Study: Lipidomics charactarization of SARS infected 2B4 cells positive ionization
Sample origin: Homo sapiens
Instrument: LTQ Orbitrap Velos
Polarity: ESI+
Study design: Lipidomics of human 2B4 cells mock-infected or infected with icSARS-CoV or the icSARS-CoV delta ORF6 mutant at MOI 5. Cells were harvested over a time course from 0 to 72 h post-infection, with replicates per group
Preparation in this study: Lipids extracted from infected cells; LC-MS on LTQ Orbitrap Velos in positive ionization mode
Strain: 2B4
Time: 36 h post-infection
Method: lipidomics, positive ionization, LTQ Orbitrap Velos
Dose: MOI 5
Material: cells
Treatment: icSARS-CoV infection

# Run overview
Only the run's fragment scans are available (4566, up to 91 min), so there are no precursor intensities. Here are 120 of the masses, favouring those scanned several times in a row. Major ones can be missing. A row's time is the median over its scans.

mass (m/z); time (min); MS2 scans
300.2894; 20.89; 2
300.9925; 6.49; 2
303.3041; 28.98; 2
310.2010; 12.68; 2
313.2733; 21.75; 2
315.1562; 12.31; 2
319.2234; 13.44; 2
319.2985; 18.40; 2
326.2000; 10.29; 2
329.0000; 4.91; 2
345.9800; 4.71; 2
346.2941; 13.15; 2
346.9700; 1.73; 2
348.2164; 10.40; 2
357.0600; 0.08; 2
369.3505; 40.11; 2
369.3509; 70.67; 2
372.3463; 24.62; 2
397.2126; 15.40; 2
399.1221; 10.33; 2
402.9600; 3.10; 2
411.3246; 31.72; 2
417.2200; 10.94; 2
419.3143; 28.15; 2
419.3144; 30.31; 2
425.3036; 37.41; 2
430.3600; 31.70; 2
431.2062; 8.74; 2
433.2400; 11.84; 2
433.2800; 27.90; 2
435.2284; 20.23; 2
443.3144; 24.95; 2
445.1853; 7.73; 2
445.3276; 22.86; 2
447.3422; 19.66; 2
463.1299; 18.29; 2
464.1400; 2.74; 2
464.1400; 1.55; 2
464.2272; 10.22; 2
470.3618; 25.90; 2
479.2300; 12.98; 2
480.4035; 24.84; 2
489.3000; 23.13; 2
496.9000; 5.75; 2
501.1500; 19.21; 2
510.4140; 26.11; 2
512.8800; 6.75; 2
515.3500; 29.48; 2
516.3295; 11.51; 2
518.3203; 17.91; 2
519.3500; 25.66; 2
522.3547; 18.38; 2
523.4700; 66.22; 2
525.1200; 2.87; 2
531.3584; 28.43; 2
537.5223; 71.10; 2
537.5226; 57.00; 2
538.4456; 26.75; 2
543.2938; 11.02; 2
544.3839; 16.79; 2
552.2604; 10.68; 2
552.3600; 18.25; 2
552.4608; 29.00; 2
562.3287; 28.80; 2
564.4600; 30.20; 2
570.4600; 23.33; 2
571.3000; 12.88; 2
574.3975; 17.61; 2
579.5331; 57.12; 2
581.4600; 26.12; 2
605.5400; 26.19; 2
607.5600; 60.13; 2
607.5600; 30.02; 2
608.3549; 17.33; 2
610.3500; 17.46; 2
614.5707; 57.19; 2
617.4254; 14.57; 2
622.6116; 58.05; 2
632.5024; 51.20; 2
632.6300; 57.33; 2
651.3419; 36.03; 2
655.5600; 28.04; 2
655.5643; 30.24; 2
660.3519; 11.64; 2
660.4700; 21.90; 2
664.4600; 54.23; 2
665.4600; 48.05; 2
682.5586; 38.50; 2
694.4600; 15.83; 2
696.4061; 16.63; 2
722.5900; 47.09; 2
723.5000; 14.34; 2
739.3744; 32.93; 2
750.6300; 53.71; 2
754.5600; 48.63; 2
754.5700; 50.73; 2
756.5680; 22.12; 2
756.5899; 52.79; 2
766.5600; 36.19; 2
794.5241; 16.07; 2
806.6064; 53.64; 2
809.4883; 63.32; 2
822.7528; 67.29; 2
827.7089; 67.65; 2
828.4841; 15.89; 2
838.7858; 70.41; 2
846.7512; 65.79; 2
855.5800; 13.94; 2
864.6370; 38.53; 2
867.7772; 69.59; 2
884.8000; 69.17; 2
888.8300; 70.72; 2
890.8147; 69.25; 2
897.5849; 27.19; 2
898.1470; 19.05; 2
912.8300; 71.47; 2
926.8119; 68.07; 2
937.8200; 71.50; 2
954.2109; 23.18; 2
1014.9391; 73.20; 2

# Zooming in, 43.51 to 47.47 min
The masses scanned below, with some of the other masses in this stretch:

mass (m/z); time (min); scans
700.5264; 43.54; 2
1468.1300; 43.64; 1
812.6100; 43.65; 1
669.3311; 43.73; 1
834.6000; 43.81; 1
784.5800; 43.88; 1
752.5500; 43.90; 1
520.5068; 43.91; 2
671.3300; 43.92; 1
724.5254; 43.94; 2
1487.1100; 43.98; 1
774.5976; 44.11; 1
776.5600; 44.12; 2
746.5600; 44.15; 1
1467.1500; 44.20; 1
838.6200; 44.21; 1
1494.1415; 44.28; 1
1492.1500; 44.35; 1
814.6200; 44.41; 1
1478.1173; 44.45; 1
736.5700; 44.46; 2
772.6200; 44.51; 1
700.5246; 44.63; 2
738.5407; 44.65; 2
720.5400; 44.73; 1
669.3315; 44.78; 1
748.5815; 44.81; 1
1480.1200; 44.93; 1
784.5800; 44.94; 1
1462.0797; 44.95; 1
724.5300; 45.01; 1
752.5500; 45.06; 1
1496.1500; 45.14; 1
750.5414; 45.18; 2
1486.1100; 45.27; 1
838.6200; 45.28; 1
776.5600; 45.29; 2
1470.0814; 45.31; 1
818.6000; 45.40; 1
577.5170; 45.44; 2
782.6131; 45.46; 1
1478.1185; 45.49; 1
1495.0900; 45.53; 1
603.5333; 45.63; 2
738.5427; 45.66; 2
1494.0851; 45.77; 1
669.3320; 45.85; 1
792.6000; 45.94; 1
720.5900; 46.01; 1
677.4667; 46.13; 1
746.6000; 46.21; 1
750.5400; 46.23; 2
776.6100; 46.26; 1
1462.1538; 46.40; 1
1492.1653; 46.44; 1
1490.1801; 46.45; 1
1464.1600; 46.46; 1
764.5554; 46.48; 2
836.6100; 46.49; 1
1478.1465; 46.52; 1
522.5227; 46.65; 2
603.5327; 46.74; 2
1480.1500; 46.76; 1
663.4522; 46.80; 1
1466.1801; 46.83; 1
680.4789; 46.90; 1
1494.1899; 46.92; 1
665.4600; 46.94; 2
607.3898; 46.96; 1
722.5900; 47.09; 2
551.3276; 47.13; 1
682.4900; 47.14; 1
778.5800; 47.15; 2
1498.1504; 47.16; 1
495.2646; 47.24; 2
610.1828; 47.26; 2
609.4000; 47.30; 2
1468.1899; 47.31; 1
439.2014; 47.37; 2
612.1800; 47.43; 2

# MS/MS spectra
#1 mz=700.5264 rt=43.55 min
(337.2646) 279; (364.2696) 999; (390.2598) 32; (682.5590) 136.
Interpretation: Tentative composition C39H75NO7P+. This scan alone may not settle the call.

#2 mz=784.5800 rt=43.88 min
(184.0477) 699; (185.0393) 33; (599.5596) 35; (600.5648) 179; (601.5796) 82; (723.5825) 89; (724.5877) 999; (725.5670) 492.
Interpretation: Tentative composition C44H83NO8P+. This scan alone may not settle the call.

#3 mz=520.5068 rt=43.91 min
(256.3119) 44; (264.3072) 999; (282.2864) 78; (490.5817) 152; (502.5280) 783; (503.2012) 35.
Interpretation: The ion is C34H66NO2+. This scan alone may not settle the call. Some main peaks are unassigned, so the spectrum may be mixed.

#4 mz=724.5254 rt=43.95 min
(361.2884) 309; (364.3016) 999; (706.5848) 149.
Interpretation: Tentative composition C41H75NO7P+. This scan alone may not settle the call.

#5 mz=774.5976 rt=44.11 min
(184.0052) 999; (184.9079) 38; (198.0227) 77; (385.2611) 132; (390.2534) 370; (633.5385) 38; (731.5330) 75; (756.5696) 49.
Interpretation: Tentative composition C43H85NO8P+. This scan alone may not settle the call. Some main peaks are unassigned, so the spectrum may be mixed.

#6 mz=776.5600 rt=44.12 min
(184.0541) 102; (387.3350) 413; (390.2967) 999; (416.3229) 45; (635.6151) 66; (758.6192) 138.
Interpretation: The ion is C45H79NO7P+. This scan alone may not settle the call.

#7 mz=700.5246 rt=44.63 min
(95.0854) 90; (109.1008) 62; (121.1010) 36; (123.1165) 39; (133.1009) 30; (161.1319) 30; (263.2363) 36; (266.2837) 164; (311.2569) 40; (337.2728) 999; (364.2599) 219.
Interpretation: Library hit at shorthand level: PE O-34:3 | C39H74NO7P | [M+H]+. (ether phosphatidylethanolamine).
Fragment ions: m/z 95.0854 C7H11+; m/z 109.1008 C8H13+; m/z 121.1010 C9H13+; m/z 123.1165 C9H15+; m/z 133.1009 C10H13+; m/z 161.1319 C12H17+; m/z 263.2363 C18H31O+; m/z 266.2837 C18H36N+; m/z 337.2728 C21H37O3+; m/z 364.2599 C18H39NO4P+

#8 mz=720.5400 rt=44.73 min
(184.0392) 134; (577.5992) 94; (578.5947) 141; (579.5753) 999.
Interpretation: Candidate ion formulas, none certain: C42H74NO8+, score 0.56. The first would be C42H73NO8 as [M+H]+. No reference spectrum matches.

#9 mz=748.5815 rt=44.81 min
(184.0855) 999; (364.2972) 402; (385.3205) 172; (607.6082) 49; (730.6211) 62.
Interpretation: Candidate ion formulas, none certain: C41H83NO8P+, score 0.58. The first would be C41H82NO8P as [M+H]+. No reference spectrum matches.

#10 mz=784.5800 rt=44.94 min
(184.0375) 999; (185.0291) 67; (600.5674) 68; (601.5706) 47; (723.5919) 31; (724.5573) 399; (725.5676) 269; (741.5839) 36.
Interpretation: A weak lead: PC 36:3, C44H82NO8P, [M+H]+. This scan alone may not settle the call. Confidence 0.66.
Fragment ions: m/z 184.0375 C4H11NO5P+; m/z 725.5676 C42H80NO6P+•

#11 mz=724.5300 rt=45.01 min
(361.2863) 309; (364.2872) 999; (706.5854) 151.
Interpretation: A weak lead: PE 36:3, C41H76NO8P, [M+H-H2O]+. This scan alone may not settle the call. Confidence 0.67.
Fragment ions: m/z 361.2863 C20H42O3P+

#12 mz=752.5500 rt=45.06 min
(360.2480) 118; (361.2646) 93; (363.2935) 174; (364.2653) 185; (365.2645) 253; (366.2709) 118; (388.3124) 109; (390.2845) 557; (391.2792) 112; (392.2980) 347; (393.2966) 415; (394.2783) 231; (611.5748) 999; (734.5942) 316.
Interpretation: Tentative composition C43H77NO7P+. What was isolated is the M+2 isotope of that ion.

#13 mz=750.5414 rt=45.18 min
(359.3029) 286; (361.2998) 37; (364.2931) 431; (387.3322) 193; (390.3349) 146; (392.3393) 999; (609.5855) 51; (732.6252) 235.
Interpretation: Tentative composition C43H77NO7P+. This scan alone may not settle the call. Confidence 0.72.
Fragment ions: m/z 390.3349 C25H44NO2+

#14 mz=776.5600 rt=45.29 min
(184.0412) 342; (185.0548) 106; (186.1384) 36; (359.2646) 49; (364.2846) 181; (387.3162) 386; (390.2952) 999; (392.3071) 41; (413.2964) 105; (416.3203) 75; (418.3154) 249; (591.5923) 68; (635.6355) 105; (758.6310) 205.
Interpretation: The ion is C45H79NO7P+. This scan alone may not settle the call.

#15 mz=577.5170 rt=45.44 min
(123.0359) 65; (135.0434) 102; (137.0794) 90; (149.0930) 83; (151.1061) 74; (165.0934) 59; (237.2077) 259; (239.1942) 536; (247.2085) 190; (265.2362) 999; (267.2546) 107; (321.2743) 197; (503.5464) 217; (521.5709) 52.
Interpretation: The ion is C37H69O4+. This scan alone may not settle the call. Some main peaks are unassigned, so the spectrum may be mixed.

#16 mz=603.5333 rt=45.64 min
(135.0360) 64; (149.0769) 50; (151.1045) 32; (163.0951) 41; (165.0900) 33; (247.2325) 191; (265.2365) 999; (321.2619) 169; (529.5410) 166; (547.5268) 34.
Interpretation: Tentative composition C39H71O4+. Some main peaks are unassigned, so the spectrum may be mixed.

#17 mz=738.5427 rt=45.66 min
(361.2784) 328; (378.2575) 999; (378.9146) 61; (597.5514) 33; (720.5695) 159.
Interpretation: Tentative composition C42H77NO7P+. This scan alone may not settle the call.

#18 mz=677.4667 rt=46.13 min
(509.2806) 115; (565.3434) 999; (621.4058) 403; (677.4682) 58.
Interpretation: Tentative composition C43H66O4P+. Confidence 0.52.
Fragment ions: m/z 509.2806 C31H42O4P+ (loss of C12H24); m/z 565.3434 C35H50O4P+ (loss of C8H16); m/z 621.4058 C39H58O4P+ (loss of C4H8); m/z 677.4682 precursor

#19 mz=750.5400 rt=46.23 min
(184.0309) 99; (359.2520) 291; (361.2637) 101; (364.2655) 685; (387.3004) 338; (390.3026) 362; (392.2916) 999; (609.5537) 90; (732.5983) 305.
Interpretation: Tentative composition C43H77NO7P+. Confidence 0.74. Class: Glycerophospholipids.
Fragment ions: m/z 387.3004 C22H44O3P+; m/z 392.2916 C20H43NO4P+

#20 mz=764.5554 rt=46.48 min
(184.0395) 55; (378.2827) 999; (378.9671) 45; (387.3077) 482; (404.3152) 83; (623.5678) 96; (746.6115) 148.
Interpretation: The ion is C44H79NO7P+. This scan alone may not settle the call.

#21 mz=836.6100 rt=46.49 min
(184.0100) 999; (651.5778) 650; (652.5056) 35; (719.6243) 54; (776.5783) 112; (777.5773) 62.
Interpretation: Tentative composition C48H87NO8P+. This scan alone may not settle the call.

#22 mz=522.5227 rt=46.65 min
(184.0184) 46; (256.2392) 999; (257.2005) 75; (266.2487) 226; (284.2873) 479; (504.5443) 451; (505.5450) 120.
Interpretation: Tentative composition C34H68NO2+. Confidence 0.51.
Fragment ions: m/z 266.2487 C17H32NO+

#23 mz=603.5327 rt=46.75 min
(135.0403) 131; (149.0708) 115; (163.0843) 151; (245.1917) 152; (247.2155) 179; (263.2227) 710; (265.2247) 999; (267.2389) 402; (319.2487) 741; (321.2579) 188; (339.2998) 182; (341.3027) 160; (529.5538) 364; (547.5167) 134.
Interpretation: The ion is C39H71O4+. This scan alone may not settle the call. Some main peaks are unassigned, so the spectrum may be mixed.

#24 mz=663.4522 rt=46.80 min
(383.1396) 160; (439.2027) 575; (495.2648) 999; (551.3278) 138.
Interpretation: [M+H]+ of C42H63O4P; probably Tris(2,4-di-tert-butylphenyl)phosphate, CC(C)(C)c1ccc(OP(=O)(Oc2ccc(C(C)(C)C)cc2C(C)(C)C)Oc2ccc(C(C)(C)C)cc2C(C)(C)C)c(C(C)(C)C)c1 or a near isomer. Confidence 0.83. Class: Organic phosphoric acids and derivatives.
Possible structures for C42H63O4P [M+H]+ (probability): Tris(2,4-di-tert-butylphenyl)phosphate, CC(C)(C)c1ccc(OP(=O)(Oc2ccc(C(C)(C)C)cc2C(C)(C)C)Oc2ccc(C(C)(C)C)cc2C(C)(C)C)c(C(C)(C)C)c1, p=43%; tris(3,5-ditert-butylphenyl) phosphate, CC(C)(C)c1cc(OP(=O)(Oc2cc(C(C)(C)C)cc(C(C)(C)C)c2)Oc2cc(C(C)(C)C)cc(C(C)(C)C)c2)cc(C(C)(C)C)c1, p=3%; not listed, p=54%
Fragment ions: m/z 383.1396 C22H24O4P+; m/z 439.2027 C26H32O4P+; m/z 495.2648 C30H40O4P+ (loss of C12H24); m/z 551.3278 C34H48O4P+ (loss of C8H16)

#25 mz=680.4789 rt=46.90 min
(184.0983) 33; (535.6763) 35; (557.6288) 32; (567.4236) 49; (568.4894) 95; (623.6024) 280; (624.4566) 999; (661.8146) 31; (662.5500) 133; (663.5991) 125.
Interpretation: Tentative composition C42H67NO4P+. Another ion of the same compound would help confirm this. Confidence 0.66.
Fragment ions: m/z 568.4894 C41H62N+ (loss of CH5O4P); m/z 624.4566 C39H63NO3P+ (loss of C3H4O)

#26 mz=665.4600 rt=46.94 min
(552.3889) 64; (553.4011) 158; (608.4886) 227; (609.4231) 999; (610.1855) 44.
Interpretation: Tentatively Tris(2,4-di-tert-butylphenyl)phosphate, CC(C)(C)c1ccc(OP(=O)(Oc2ccc(C(C)(C)C)cc2C(C)(C)C)Oc2ccc(C(C)(C)C)cc2C(C)(C)C)c(C(C)(C)C)c1 (C42H63O4P, [M+H]+). What was isolated is the M+2 isotope of that ion. Confidence 0.58.

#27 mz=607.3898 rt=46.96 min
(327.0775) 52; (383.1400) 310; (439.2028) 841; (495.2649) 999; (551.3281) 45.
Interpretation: C38H56O4P+; most likely C38H55O4P as [M+H]+. No structure assigned. Confidence 0.88.
Possible structures for C38H55O4P [M+H]+ (probability): CC(C)(C)c1ccc(OP(=O)(Oc2ccc(C(C)(C)C)cc2C(C)(C)C)Oc2ccc(C(C)(C)C)cc2C(C)(C)C)cc1 (in silico), p=16%; (2-tert-butylphenyl) bis(2,4-ditert-butylphenyl) phosphate, CC(C)(C)c1ccc(OP(=O)(Oc2ccccc2C(C)(C)C)Oc2ccc(C(C)(C)C)cc2C(C)(C)C)c(C(C)(C)C)c1, p=4%; not listed, p=80%
Fragment ions: m/z 327.0775 C18H16O4P+; m/z 383.1400 C22H24O4P+; m/z 439.2028 C26H32O4P+ (loss of C12H24); m/z 495.2649 C30H40O4P+ (loss of C8H16); m/z 551.3281 C34H48O4P+ (loss of C4H8)

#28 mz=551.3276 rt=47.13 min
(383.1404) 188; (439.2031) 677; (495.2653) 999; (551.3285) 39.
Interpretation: C34H48O4P+; most likely C34H47O4P as [M+H]+. No structure assigned. Confidence 0.75.
Possible structures for C34H47O4P [M+H]+ (probability): bis(2,4-ditert-butylphenyl) phenyl phosphate, CC(C)(C)c1ccc(OP(=O)(Oc2ccccc2)Oc2ccc(C(C)(C)C)cc2C(C)(C)C)c(C(C)(C)C)c1, p=16%; CC(C)(C)c1ccc(OP(=O)(Oc2ccc(C(C)(C)C)cc2)Oc2ccc(C(C)(C)C)cc2C(C)(C)C)cc1 (in silico), p=3%; not listed, p=81%
Fragment ions: m/z 383.1404 C22H24O4P+ (loss of C12H24); m/z 439.2031 C26H32O4P+ (loss of C8H16); m/z 495.2653 C30H40O4P+ (loss of C4H8); m/z 551.3285 precursor

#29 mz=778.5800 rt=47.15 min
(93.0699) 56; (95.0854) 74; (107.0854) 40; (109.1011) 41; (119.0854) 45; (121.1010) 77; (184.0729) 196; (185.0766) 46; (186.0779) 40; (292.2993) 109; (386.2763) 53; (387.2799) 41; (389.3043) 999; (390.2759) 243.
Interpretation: Small ions: 121.1010 C9H13+, 95.0854 C7H11+, 93.0699 C7H9+. Formula: undetermined. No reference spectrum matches.

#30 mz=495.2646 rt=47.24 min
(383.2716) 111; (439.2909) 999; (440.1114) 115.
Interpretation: The ion is C30H40O4P+. This scan alone may not settle the call. Some main peaks are unassigned, so the spectrum may be mixed.

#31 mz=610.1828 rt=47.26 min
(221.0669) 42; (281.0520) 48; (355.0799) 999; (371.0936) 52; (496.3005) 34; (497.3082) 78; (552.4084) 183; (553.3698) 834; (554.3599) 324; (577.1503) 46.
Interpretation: Reads as siloxane background ion. This scan alone may not settle the call. Confidence 0.93.

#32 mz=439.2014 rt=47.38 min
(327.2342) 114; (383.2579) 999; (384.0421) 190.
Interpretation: Tentative composition C26H32O4P+. This scan alone may not settle the call. Some main peaks are unassigned, so the spectrum may be mixed.

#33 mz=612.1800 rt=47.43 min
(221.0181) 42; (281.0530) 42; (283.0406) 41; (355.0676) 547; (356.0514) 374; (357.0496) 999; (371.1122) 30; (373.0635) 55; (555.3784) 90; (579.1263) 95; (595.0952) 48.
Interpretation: Reads as siloxane background ion. This scan alone may not settle the call. Confidence 0.83.

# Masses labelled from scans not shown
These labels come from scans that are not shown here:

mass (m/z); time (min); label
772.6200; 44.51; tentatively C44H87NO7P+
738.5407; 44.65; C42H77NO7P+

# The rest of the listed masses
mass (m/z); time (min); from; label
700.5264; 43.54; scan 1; tentatively C39H75NO7P+
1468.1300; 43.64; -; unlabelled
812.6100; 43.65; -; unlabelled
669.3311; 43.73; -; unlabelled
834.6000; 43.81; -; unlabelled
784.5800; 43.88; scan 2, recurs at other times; tentatively C44H83NO8P+ (perhaps background, or a peak's tail)
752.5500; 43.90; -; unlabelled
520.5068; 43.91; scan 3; probably C34H66NO2+ (the spectrum may be mixed)
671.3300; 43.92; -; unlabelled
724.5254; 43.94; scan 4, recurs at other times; tentatively C41H75NO7P+ (perhaps background, or a peak's tail)
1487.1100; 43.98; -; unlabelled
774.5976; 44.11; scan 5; tentatively C43H85NO8P+ (the spectrum may be mixed)
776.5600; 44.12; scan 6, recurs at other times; probably C45H79NO7P+ (perhaps background, or a peak's tail)
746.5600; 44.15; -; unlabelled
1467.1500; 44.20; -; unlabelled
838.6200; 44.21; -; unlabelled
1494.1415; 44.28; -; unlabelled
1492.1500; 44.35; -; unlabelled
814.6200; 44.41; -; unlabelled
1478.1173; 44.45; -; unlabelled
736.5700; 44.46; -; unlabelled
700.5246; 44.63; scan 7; putatively PE O-34:3, C39H74NO7P [M+H]+
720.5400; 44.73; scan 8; unlabelled
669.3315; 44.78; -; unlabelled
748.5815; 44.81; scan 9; unlabelled
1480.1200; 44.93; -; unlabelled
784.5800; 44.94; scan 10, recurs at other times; tentatively PC 36:3, C44H82NO8P [M+H]+ (perhaps background, or a peak's tail)
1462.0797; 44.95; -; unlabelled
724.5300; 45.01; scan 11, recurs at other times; tentatively PE 36:3, C41H76NO8P [M+H-H2O]+ (perhaps background, or a peak's tail)
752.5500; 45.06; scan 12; perhaps an isotope peak of C43H77NO7P+
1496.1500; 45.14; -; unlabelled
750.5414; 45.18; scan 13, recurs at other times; tentatively C43H77NO7P+ (perhaps background, or a peak's tail)
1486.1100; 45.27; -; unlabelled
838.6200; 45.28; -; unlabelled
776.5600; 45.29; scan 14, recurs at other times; probably C45H79NO7P+ (perhaps background, or a peak's tail)
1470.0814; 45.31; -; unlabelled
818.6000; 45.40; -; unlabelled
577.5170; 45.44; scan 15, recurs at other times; probably C37H69O4+ (the spectrum may be mixed) (perhaps background, or a peak's tail)
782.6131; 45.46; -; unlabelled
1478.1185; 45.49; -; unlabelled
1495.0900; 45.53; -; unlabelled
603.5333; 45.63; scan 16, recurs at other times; tentatively C39H71O4+ (the spectrum may be mixed) (perhaps background, or a peak's tail)
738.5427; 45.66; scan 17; tentatively C42H77NO7P+
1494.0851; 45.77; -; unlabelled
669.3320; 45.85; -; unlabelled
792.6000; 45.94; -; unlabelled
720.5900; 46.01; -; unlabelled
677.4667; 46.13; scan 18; tentatively C43H66O4P+
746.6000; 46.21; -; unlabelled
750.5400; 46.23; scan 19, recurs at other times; tentatively C43H77NO7P+ (perhaps background, or a peak's tail)
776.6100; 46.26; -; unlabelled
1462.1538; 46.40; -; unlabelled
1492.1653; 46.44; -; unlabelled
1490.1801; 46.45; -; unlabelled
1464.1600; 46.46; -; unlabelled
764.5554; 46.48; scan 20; probably C44H79NO7P+
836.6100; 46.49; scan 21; tentatively C48H87NO8P+
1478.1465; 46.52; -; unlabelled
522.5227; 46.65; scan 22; tentatively C34H68NO2+
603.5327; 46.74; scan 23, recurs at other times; probably C39H71O4+ (the spectrum may be mixed) (perhaps background, or a peak's tail)
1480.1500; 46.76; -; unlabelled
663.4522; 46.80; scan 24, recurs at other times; likely Tris(2,4-di-tert-butylphenyl)phosphate or an isomer, C42H63O4P [M+H]+, usually a lab contaminant (perhaps background, or a peak's tail)
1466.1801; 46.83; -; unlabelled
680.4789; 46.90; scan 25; tentatively C42H67NO4P+
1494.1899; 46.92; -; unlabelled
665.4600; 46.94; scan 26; perhaps an isotope peak of C42H64O4P+
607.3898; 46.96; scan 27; probably C38H55O4P [M+H]+
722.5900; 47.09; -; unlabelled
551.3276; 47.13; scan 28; probably C34H47O4P [M+H]+
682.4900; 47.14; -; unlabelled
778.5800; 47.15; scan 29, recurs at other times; unlabelled (perhaps background, or a peak's tail)
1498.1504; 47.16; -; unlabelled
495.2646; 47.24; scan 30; probably C30H40O4P+ (the spectrum may be mixed)
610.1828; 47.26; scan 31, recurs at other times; probably a siloxane background ion (perhaps background, or a peak's tail)
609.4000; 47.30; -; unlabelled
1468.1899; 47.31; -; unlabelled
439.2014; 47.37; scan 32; tentatively C26H32O4P+ (the spectrum may be mixed)
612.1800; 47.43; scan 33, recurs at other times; probably a siloxane background ion (perhaps background, or a peak's tail)